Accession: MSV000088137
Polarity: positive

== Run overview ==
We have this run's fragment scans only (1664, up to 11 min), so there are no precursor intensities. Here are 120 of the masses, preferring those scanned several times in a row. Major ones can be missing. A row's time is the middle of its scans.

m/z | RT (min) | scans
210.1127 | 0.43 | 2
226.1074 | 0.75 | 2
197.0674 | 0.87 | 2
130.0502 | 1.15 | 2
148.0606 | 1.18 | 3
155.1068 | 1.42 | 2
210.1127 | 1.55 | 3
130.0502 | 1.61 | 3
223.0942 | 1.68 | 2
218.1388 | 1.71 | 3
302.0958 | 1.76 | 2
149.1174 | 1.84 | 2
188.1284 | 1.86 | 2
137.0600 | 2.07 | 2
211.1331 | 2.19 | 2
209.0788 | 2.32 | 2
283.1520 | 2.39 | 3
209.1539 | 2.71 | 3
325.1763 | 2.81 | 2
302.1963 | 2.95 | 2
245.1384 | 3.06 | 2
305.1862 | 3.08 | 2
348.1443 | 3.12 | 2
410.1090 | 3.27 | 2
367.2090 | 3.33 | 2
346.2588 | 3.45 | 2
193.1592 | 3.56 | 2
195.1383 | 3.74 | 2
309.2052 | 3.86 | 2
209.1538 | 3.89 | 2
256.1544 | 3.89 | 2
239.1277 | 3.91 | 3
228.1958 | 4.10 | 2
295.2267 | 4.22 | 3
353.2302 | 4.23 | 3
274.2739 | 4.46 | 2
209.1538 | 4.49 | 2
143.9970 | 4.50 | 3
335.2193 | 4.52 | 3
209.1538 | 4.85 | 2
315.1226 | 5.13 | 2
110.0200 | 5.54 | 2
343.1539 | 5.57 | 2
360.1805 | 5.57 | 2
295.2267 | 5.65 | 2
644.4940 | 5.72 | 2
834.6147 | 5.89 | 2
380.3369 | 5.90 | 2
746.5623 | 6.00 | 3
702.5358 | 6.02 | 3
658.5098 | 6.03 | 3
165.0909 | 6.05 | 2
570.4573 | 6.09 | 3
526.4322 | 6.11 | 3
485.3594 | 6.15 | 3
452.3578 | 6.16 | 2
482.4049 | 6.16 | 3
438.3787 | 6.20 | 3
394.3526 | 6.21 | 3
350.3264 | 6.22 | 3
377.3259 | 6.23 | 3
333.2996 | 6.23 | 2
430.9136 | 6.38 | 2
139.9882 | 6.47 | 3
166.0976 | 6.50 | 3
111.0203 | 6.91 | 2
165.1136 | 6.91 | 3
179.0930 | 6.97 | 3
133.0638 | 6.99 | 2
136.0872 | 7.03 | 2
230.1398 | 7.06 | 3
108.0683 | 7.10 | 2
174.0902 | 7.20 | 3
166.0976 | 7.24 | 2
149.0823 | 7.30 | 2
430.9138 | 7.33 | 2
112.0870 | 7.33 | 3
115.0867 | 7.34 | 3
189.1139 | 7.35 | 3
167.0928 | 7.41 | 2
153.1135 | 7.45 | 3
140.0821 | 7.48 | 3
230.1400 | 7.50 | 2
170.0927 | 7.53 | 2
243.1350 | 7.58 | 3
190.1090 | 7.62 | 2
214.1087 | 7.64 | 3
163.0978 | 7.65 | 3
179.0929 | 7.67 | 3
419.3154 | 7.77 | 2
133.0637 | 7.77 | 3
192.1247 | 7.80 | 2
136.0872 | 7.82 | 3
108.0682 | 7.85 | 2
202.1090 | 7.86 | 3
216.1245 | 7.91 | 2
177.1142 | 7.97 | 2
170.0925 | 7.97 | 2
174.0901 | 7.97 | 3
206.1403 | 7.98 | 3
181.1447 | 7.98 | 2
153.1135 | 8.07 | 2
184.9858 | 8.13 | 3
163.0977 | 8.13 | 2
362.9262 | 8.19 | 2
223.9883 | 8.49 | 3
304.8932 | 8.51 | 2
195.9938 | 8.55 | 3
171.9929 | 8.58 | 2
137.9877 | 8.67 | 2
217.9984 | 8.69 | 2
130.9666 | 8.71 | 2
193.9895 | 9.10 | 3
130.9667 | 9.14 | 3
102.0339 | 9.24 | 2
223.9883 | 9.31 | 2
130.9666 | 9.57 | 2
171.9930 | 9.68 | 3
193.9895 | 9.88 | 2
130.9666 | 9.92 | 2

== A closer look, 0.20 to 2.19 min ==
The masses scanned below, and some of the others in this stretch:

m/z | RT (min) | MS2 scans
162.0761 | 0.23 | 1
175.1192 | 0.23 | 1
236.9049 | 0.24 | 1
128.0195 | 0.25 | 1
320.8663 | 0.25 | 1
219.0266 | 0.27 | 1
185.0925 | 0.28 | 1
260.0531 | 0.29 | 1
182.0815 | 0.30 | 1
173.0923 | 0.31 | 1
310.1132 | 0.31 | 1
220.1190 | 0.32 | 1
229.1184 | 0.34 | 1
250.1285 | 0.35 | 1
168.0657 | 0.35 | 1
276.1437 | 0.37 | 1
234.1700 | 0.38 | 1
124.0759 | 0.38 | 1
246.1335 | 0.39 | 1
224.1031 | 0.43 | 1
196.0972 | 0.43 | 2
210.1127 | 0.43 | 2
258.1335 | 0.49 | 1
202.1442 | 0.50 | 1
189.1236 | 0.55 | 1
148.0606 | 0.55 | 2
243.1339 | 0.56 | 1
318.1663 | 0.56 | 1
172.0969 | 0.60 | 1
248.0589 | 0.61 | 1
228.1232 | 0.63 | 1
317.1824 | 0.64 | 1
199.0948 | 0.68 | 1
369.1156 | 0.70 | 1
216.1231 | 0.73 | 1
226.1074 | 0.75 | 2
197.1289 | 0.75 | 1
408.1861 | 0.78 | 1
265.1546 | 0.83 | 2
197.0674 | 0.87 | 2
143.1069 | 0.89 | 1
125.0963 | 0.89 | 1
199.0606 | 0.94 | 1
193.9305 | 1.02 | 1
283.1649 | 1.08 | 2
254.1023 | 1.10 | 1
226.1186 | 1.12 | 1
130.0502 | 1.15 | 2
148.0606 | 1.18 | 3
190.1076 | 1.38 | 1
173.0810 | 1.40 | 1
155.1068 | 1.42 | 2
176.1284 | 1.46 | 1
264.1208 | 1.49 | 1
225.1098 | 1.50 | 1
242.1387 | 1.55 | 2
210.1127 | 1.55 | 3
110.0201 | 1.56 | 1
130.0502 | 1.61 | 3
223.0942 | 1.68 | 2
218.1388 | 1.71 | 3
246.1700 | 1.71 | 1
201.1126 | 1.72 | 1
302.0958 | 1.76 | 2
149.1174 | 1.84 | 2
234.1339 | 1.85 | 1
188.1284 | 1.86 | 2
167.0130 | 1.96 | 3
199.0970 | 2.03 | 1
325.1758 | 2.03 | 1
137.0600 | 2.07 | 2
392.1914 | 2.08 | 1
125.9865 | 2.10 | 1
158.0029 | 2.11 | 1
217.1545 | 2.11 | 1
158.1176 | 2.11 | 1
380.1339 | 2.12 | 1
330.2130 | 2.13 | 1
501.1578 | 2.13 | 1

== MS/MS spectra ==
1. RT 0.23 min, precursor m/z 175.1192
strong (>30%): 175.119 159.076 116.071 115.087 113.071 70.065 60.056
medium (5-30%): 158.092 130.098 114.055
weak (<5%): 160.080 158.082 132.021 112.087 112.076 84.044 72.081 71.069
[M+H]+ of C6H14N4O2, probably Arginine, NC(N)=NCCCC(N)C(=O)O.
Ranked candidates for C6H14N4O2 [M+H]+: Arginine, NC(N)=NCCCC(N)C(=O)O 0.88 | none of these 0.12
Peaks: 70.065 C4H8N+ | 112.087 C5H10N3+ loss of CH5NO2 | 113.071 C5H9N2O+ loss of CH6N2O | 114.055 C5H8NO2+ loss of CH7N3 | 115.087 C5H11N2O+ loss of CH4N2O | 116.071 C5H10NO2+ from *CCCC(N)C(=O)O | 130.098 C5H12N3O+ loss of CH3NO | 158.092 C6H12N3O2+ loss of NH3 | 175.119 precursor

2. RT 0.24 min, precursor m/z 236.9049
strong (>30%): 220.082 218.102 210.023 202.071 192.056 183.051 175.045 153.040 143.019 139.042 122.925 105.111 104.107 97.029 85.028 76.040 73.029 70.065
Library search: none. Formula: undetermined.

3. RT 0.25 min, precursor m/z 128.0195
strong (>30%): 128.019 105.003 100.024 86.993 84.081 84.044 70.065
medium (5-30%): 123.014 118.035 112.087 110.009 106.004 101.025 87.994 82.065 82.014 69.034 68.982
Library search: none. Formula: undetermined. Losses from the precursor: H2O to 110.009, CO to 100.024, CH2O2 to 82.014.

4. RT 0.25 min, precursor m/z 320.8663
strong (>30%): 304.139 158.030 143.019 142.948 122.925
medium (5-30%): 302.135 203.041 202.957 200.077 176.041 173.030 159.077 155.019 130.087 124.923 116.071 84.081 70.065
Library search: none. Formula: undetermined. Low-mass fragments fit 116.071 C5H10NO2+, 84.081 C5H10N+, 70.065 C4H8N+.

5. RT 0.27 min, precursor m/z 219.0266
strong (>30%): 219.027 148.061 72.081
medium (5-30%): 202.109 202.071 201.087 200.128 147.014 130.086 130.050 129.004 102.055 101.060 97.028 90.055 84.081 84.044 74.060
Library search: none. Formula: undetermined. Low-mass fragments fit 130.050 C5H8NO3+, 102.055 C4H8NO2+, 97.028 C5H5O2+, 90.055 C3H8NO2+, 84.044 C4H6NO+, 74.060 C3H8NO+.

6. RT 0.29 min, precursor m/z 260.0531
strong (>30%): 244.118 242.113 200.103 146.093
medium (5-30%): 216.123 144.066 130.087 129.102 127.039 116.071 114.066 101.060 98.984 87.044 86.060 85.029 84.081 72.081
Best ion formula, uncertain: C8H15KNO6+. This ion alone may not settle the call.

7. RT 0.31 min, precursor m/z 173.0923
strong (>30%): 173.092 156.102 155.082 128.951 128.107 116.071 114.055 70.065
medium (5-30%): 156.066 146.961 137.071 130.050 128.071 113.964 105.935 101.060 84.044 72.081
Likely formula C7H12N2O3 ([M+H]+, ion C7H13N2O3+).
Ranked candidates for C7H12N2O3 [M+H]+: Glycyl-L-proline, NCC(=O)N1CCCC1C(=O)O 0.47 | none of these 0.53
Peaks: 70.065 C4H8N+ | 72.081 C4H10N+ | 84.044 C4H6NO+ loss of C3H7NO2 | 101.060 C5H9O2+ loss of C2H4N2O | 114.055 C5H8NO2+ loss of C2H5NO | 116.071 C5H10NO2+ loss of C2H3NO | 128.071 C6H10NO2+ loss of CH3NO | 130.050 C5H8NO3+ loss of C2H5N | 137.071 C7H9N2O+ loss of 2 H2O | 155.082 C7H11N2O2+ loss of H2O | 156.066 C7H10NO3+ loss of NH3 | 173.092 precursor

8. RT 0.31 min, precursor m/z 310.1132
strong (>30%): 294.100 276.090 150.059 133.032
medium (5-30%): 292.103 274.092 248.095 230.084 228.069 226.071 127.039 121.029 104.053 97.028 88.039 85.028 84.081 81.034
The ion is C11H20NO9+. This scan alone may not settle the call. Much of the strong signal is not assigned to this ion.

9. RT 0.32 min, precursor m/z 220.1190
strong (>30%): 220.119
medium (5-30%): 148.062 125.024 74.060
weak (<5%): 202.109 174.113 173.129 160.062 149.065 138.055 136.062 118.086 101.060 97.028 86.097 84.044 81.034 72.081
Tentatively Zeatin, CC(=CCNc1nc[nH]c2ncnc1-2)CO (C10H13N5O, [M+H]+).
Ranked candidates for C10H13N5O [M+H]+: Zeatin, CC(=CCNc1nc[nH]c2ncnc1-2)CO 0.56 | 1-(7H-purin-6-yl)piperidin-4-ol, OC1CCN(c2ncnc3nc[nH]c23)CC1 0.07 | [1-(7H-purin-6-yl)pyrrolidin-2-yl]methanol, OCC1CCCN1c1ncnc2nc[nH]c12 0.06 | 3-ethyl-1-(7H-purin-6-yl)azetidin-3-ol, CCC1(O)CN(c2ncnc3nc[nH]c23)C1 0.05 | none of these 0.26
Peaks: 72.081 C4H10N+ | 74.060 C3H8NO+ | 81.034 C5H5O+ | 84.044 C4H6NO+ | 136.062 C5H6N5+ loss of C5H8O | 148.062 C6H6N5+ loss of C4H8O | 160.062 C7H6N5+ loss of C3H8O | 202.109 C10H12N5+ loss of H2O | 220.119 precursor

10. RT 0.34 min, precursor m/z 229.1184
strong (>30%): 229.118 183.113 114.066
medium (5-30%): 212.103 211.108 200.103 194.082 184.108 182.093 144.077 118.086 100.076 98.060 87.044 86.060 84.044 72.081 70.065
Best ion formula, uncertain: C10H17N2O4+.
Peaks: 70.065 C4H8N+ | 72.081 C4H10N+ | 84.044 C4H6NO+ | 86.060 C4H8NO+ | 87.044 C4H7O2+ | 98.060 C5H8NO+ | 100.076 C5H10NO+ | 118.086 C5H12NO2+ | 183.113 C9H15N2O2+ loss of CH2O2 | 194.082 C10H12NO3+ loss of H2O + NH3 | 211.108 C10H15N2O3+ loss of H2O | 229.118 precursor

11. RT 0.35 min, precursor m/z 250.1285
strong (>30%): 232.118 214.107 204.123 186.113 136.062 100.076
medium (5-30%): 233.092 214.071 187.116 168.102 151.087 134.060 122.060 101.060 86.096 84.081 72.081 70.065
Likely formula C10H19NO6 ([M+H]+, ion C10H20NO6+). Class: Carboxylic acids and derivatives.
Ranked candidates for C10H19NO6 [M+H]+: CC(C)C(NCC(=O)C(O)C(O)CO)C(=O)O 0.20 | CC(C)C(NCC1(O)OCC(O)C1O)C(=O)O (in silico) 0.06 | none of these 0.74
Peaks: 70.065 C4H8N+ | 72.081 C4H10N+ | 84.081 C5H10N+ | 86.096 C5H12N+ | 100.076 C5H10NO+ | 101.060 C5H9O2+ | 122.060 C7H8NO+ | 134.060 C8H8NO+ | 168.102 C9H14NO2+ | 186.113 C9H16NO3+ loss of CH2O2 + H2O | 204.123 C9H18NO4+ loss of CH2O2 | 214.107 C10H16NO4+ loss of 2 H2O | 232.118 C10H18NO5+ loss of H2O

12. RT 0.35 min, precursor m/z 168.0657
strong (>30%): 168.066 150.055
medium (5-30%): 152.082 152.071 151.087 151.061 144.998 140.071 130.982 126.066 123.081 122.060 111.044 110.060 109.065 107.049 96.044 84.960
Likely formula C8H9NO3 ([M+H]+, ion C8H10NO3+).

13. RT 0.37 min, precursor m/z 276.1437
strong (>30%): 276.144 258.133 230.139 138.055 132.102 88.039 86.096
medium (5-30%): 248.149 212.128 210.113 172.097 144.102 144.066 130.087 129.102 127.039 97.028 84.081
The ion is C12H22NO6+. This scan alone may not settle the call.
Peaks: 84.081 C5H10N+ | 86.096 C5H12N+ | 88.039 C3H6NO2+ | 97.028 C5H5O2+ | 127.039 C6H7O3+ | 130.087 C6H12NO2+ | 132.102 C6H14NO2+ | 138.055 C7H8NO2+ | 144.066 C6H10NO3+ | 144.102 C7H14NO2+ | 172.097 C8H14NO3+ | 210.113 C11H16NO3+ | 212.128 C11H18NO3+ loss of CH2O2 + H2O | 230.139 C11H20NO4+ loss of CH2O2 | 248.149 C11H22NO5+ loss of CO | 258.133 C12H20NO5+ loss of H2O | 276.144 precursor

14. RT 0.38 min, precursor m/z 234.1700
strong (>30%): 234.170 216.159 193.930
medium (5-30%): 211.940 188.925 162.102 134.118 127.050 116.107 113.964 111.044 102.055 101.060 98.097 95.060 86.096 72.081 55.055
Likely formula C11H23NO4 ([M+H]+, ion C11H24NO4+). This scan alone may not settle the call.
Peaks: 55.055 C4H7+ | 72.081 C4H10N+ | 86.096 C5H12N+ | 98.097 C6H12N+ | 101.060 C5H9O2+ | 102.055 C4H8NO2+ | 111.044 C6H7O2+ | 116.107 C6H14NO+ | 134.118 C6H16NO2+ | 216.159 C11H22NO3+ loss of H2O | 234.170 precursor

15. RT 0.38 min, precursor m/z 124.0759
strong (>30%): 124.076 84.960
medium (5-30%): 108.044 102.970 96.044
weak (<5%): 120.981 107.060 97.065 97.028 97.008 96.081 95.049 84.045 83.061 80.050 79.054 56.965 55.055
The ion is C7H10NO+. This scan alone may not settle the call.

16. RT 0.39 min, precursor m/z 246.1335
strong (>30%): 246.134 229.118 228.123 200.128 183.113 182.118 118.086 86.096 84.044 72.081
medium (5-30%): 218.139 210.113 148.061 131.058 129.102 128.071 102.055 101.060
The ion is C11H20NO5+.
Peaks: 72.081 C4H10N+ | 84.044 C4H6NO+ | 86.096 C5H12N+ | 101.060 C5H9O2+ | 102.055 C4H8NO2+ | 118.086 C5H12NO2+ | 128.071 C6H10NO2+ | 148.061 C5H10NO4+ loss of C6H10O | 182.118 C10H16NO2+ loss of CH2O2 + H2O | 200.128 C10H18NO3+ loss of CH2O2 | 210.113 C11H16NO3+ loss of 2 H2O | 218.139 C10H20NO4+ loss of CO | 228.123 C11H18NO4+ loss of H2O | 246.134 precursor

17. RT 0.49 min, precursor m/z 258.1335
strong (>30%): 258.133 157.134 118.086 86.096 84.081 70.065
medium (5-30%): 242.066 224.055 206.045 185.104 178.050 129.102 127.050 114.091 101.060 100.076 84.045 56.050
Likely formula C12H19NO5 ([M+H]+, ion C12H20NO5+). This scan alone may not settle the call.
Peaks: 56.050 C3H6N+ | 70.065 C4H8N+ | 84.045 C4H6NO+ | 84.081 C5H10N+ | 86.096 C5H12N+ | 100.076 C5H10NO+ | 101.060 C5H9O2+ | 114.091 C6H12NO+ | 118.086 C5H12NO2+ | 178.050 C9H8NO3+ | 258.133 precursor

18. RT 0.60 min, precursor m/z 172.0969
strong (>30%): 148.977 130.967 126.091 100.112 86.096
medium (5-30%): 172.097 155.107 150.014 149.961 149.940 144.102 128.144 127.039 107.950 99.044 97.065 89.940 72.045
The ion is C8H14NO3+. Much of the strong signal is not assigned to this ion.

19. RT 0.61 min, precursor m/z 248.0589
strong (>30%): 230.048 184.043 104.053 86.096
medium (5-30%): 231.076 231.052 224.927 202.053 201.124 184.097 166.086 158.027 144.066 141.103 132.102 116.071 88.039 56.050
Likely formula C9H13NO5S ([M+H]+, ion C9H14NO5S+).
Ranked candidates for C9H13NO5S [M+H]+: CSCCC(NC(=O)C=CC(=O)O)C(=O)O 0.33 | C=C(C(=O)O)C(=O)NC(CCSC)C(=O)O (in silico) 0.04 | none of these 0.63
Peaks: 56.050 C3H6N+ | 86.096 C5H12N+ | 88.039 C3H6NO2+ | 104.053 C4H10NS+ | 116.071 C5H10NO2+ | 132.102 C6H14NO2+ | 144.066 C6H10NO3+ | 158.027 C6H8NO2S+ loss of C3H6O3 | 166.086 C9H12NO2+ loss of H2O3S | 184.043 C8H10NO2S+ loss of CH2O2 + H2O | 184.097 C9H14NO3+ loss of O2S | 202.053 C8H12NO3S+ loss of CH2O2 | 230.048 C9H12NO4S+ loss of H2O

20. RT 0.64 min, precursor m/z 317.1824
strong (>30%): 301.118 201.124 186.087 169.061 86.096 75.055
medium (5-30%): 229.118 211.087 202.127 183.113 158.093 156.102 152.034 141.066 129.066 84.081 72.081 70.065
Likely formula C13H24N4O5 ([M+H]+, ion C13H25N4O5+).
Peaks: 70.065 C4H8N+ | 72.081 C4H10N+ | 75.055 C2H7N2O+ | 84.081 C5H10N+ | 86.096 C5H12N+ | 129.066 C5H9N2O2+ | 141.066 C6H9N2O2+ | 152.034 C7H6NO3+ | 156.102 C8H14NO2+ | 158.093 C6H12N3O2+ | 169.061 C7H9N2O3+ | 183.113 C9H15N2O2+ | 186.087 C7H12N3O3+ | 201.124 C9H17N2O3+ | 229.118 C10H17N2O4+ loss of C3H8N2O

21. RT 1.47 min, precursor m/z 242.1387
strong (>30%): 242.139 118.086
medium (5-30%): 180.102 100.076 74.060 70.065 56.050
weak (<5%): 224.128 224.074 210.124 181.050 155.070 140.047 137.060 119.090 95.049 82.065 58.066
Tentatively 3-[2-(2-methoxyphenoxy)ethylamino]propane-1,2-diol, COc1ccccc1OCCNCC(O)CO (C12H19NO4, [M+H]+).
Ranked candidates for C12H19NO4 [M+H]+: 3-[2-(2-methoxyphenoxy)ethylamino]propane-1,2-diol, COc1ccccc1OCCNCC(O)CO 0.62 | none of these 0.38
Peaks: 56.050 C3H6N+ | 70.065 C4H8N+ | 74.060 C3H8NO+ | 82.065 C5H8N+ | 100.076 C5H10NO+ | 118.086 C5H12NO2+ | 155.070 C8H11O3+ loss of C4H9NO | 180.102 C10H14NO2+ loss of C2H6O2 | 242.139 precursor

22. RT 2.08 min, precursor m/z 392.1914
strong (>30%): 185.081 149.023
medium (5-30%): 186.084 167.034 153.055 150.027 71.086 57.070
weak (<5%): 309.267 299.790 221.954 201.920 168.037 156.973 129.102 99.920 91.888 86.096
Best ion formula, uncertain: C17H30NO9+.
Peaks: 57.070 C4H9+ | 71.086 C5H11+ | 149.023 C8H5O3+ | 153.055 C8H9O3+ | 167.034 C8H7O4+ | 185.081 C9H13O4+

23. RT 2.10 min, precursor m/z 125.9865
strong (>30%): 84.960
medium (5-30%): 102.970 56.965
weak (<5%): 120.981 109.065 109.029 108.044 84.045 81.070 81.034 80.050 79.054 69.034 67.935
Probably not a sample metabolite as such: calcium adduct ion, CaC3H4NO2+.

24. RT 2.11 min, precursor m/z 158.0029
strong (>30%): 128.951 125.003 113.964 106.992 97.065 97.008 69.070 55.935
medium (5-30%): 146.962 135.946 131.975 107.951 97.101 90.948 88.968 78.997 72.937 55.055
Probably not a sample metabolite as such: iron adduct ion, FeC5H10O2+.

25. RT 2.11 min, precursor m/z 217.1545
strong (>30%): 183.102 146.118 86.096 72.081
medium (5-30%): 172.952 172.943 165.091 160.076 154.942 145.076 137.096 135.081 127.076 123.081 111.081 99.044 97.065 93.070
Likely formula C10H20N2O3 ([M+H]+, ion C10H21N2O3+).
Peaks: 72.081 C4H10N+ | 86.096 C5H12N+ | 93.070 C7H9+ | 97.065 C6H9O+ | 99.044 C5H7O2+ | 111.081 C7H11O+ | 123.081 C8H11O+ | 127.076 C7H11O2+ loss of C3H10N2O | 135.081 C9H11O+ | 137.096 C9H13O+ | 146.118 C7H16NO2+ loss of C3H5NO

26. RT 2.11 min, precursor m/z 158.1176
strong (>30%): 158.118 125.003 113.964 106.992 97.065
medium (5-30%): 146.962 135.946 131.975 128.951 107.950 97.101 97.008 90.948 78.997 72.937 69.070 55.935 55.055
The ion is C8H16NO2+. Much of the strong signal is not assigned to this ion.

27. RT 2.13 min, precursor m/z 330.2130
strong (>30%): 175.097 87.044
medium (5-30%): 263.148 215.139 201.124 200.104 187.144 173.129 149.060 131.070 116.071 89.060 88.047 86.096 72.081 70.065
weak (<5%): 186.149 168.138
Best ion formula, uncertain: C14H28N5O4+. The call may need more than this one scan.
Peaks: 70.065 C4H8N+ | 72.081 C4H10N+ | 86.096 C5H12N+ | 87.044 C4H7O2+ | 116.071 C5H10NO2+ | 131.070 C6H11O3+ | 149.060 C9H9O2+ | 168.138 C10H18NO+ | 173.129 C8H17N2O2+ | 175.097 C8H15O4+ | 187.144 C9H19N2O2+ | 200.104 C8H14N3O3+ | 201.124 C9H17N2O3+ | 215.139 C10H19N2O3+

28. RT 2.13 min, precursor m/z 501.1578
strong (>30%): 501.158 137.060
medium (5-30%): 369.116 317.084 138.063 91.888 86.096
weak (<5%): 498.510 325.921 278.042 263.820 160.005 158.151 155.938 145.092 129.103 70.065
Likely formula C20H30O13 ([M+Na]+, ion C20H30NaO13+). This scan alone may not settle the call.
Peaks: 137.060 C8H9O2+ | 317.084 C11H18NaO9+ | 369.116 C15H22NaO9+ | 501.158 precursor

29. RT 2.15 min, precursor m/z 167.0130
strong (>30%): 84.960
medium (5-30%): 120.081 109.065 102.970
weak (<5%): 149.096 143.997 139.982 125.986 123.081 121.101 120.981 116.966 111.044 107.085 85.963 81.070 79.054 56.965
Probably not a sample metabolite as such: calcium adduct ion, CaC5H7N2O2+.

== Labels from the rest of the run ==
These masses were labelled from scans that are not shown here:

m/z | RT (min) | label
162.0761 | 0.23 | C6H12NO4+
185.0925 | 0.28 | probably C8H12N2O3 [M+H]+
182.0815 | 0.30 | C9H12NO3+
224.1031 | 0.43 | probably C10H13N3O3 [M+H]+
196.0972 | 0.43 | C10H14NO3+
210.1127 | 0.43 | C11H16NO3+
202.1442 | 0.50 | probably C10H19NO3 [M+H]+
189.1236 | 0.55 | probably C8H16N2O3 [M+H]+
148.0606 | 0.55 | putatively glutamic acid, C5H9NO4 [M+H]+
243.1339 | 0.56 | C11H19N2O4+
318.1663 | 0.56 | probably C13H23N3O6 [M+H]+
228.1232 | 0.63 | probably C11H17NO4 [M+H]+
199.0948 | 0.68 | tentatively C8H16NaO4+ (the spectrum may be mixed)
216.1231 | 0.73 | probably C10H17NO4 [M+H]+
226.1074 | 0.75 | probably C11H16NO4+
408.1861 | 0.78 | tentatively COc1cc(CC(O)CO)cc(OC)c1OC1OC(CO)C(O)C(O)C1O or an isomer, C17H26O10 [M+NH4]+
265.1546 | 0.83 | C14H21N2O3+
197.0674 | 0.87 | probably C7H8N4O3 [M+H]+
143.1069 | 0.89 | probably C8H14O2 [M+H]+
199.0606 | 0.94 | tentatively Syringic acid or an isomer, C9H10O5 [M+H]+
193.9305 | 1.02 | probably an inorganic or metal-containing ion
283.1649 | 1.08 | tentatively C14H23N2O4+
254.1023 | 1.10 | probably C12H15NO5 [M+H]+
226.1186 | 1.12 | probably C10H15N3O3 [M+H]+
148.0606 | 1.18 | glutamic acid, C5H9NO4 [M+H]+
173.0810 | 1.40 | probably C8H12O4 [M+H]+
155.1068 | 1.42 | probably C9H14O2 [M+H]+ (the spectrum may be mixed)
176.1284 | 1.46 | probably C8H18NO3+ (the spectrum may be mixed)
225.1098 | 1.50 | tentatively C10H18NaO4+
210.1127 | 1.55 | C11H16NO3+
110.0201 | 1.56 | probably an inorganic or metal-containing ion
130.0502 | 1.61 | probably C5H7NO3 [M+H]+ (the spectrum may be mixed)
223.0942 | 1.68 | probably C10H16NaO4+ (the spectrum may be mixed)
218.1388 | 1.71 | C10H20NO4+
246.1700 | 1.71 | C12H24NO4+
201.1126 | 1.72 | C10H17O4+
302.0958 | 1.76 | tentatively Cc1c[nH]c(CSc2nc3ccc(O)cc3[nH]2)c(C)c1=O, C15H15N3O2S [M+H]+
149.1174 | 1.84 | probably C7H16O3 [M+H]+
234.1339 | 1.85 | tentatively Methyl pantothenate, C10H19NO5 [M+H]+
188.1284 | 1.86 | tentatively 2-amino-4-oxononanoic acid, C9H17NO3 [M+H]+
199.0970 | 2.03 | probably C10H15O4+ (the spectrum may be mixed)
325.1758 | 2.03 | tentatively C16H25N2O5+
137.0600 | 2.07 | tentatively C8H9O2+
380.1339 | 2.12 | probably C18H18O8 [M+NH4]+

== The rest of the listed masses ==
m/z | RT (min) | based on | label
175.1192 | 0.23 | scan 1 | likely Arginine, C6H14N4O2 [M+H]+
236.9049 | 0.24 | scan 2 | unassigned
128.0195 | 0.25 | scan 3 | unassigned
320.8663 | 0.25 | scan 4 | unassigned
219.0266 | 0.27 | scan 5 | unassigned
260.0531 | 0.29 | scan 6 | tentatively C8H15KNO6+
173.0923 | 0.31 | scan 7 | probably C7H12N2O3 [M+H]+
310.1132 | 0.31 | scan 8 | probably C11H20NO9+ (the spectrum may be mixed)
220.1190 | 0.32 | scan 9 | tentatively Zeatin, C10H13N5O [M+H]+
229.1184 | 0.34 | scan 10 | tentatively C10H17N2O4+
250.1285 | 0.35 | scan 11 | probably C10H19NO6 [M+H]+
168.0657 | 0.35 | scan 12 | probably C8H9NO3 [M+H]+
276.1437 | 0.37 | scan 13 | probably C12H22NO6+
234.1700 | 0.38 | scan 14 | probably C11H23NO4 [M+H]+
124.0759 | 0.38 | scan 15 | probably C7H10NO+
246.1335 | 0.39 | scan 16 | C11H20NO5+
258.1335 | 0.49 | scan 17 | probably C12H19NO5 [M+H]+
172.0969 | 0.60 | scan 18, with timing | probably [M+H-NH3]+ of the molecule that gives 189.1236 (C8H16N2O3)
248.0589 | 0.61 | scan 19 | probably C9H13NO5S [M+H]+
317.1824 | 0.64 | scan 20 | probably C13H24N4O5 [M+H]+
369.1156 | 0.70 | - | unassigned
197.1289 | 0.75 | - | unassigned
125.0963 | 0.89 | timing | probably [M+H-H2O]+ of the molecule that gives 143.1069 (C8H14O2)
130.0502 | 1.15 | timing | probably [M+H-H2O]+ of the molecule that gives 148.0606 (glutamic acid)
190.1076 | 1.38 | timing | probably [M+NH4]+ of the molecule that gives 173.0810 (C8H12O4)
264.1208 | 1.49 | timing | probably [M+Na]+ of the molecule that gives 242.1387 (C12H19NO4)
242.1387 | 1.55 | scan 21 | tentatively 3-[2-(2-methoxyphenoxy)ethylamino]propane-1,2-diol, C12H19NO4 [M+H]+
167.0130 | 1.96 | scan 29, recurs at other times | probably a calcium adduct ion (perhaps background, or a peak's tail)
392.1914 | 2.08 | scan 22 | tentatively C17H30NO9+
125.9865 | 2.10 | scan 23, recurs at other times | probably a calcium adduct ion (perhaps background, or a peak's tail)
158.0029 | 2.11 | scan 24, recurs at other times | probably an iron adduct ion (perhaps background, or a peak's tail)
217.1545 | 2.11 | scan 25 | probably C10H20N2O3 [M+H]+
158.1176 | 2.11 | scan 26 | probably C8H16NO2+ (the spectrum may be mixed)
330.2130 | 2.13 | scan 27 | tentatively C14H28N5O4+
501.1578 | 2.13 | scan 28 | probably C20H30O13 [M+Na]+

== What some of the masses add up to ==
- At 0.55 min, 2 masses probably come from one molecule, C8H16N2O3: 189.1236 [M+H]+ and 172.0969 [M+H-NH3]+.
- At 0.89 min, 2 masses probably come from one molecule, C8H14O2: 143.1069 [M+H]+ and 125.0963 [M+H-H2O]+.
- At 1.18 min, 2 masses probably come from one molecule, glutamic acid (C5H9NO4): 148.0606 [M+H]+ and 130.0502 [M+H-H2O]+.
- At 1.40 min, 2 masses probably come from one molecule, C8H12O4: 173.0810 [M+H]+ and 190.1076 [M+NH4]+.
- At 1.55 min, 2 masses probably come from one molecule, tentatively 3-[2-(2-methoxyphenoxy)ethylamino]propane-1,2-diol (C12H19NO4): 242.1387 [M+H]+ and 264.1208 [M+Na]+.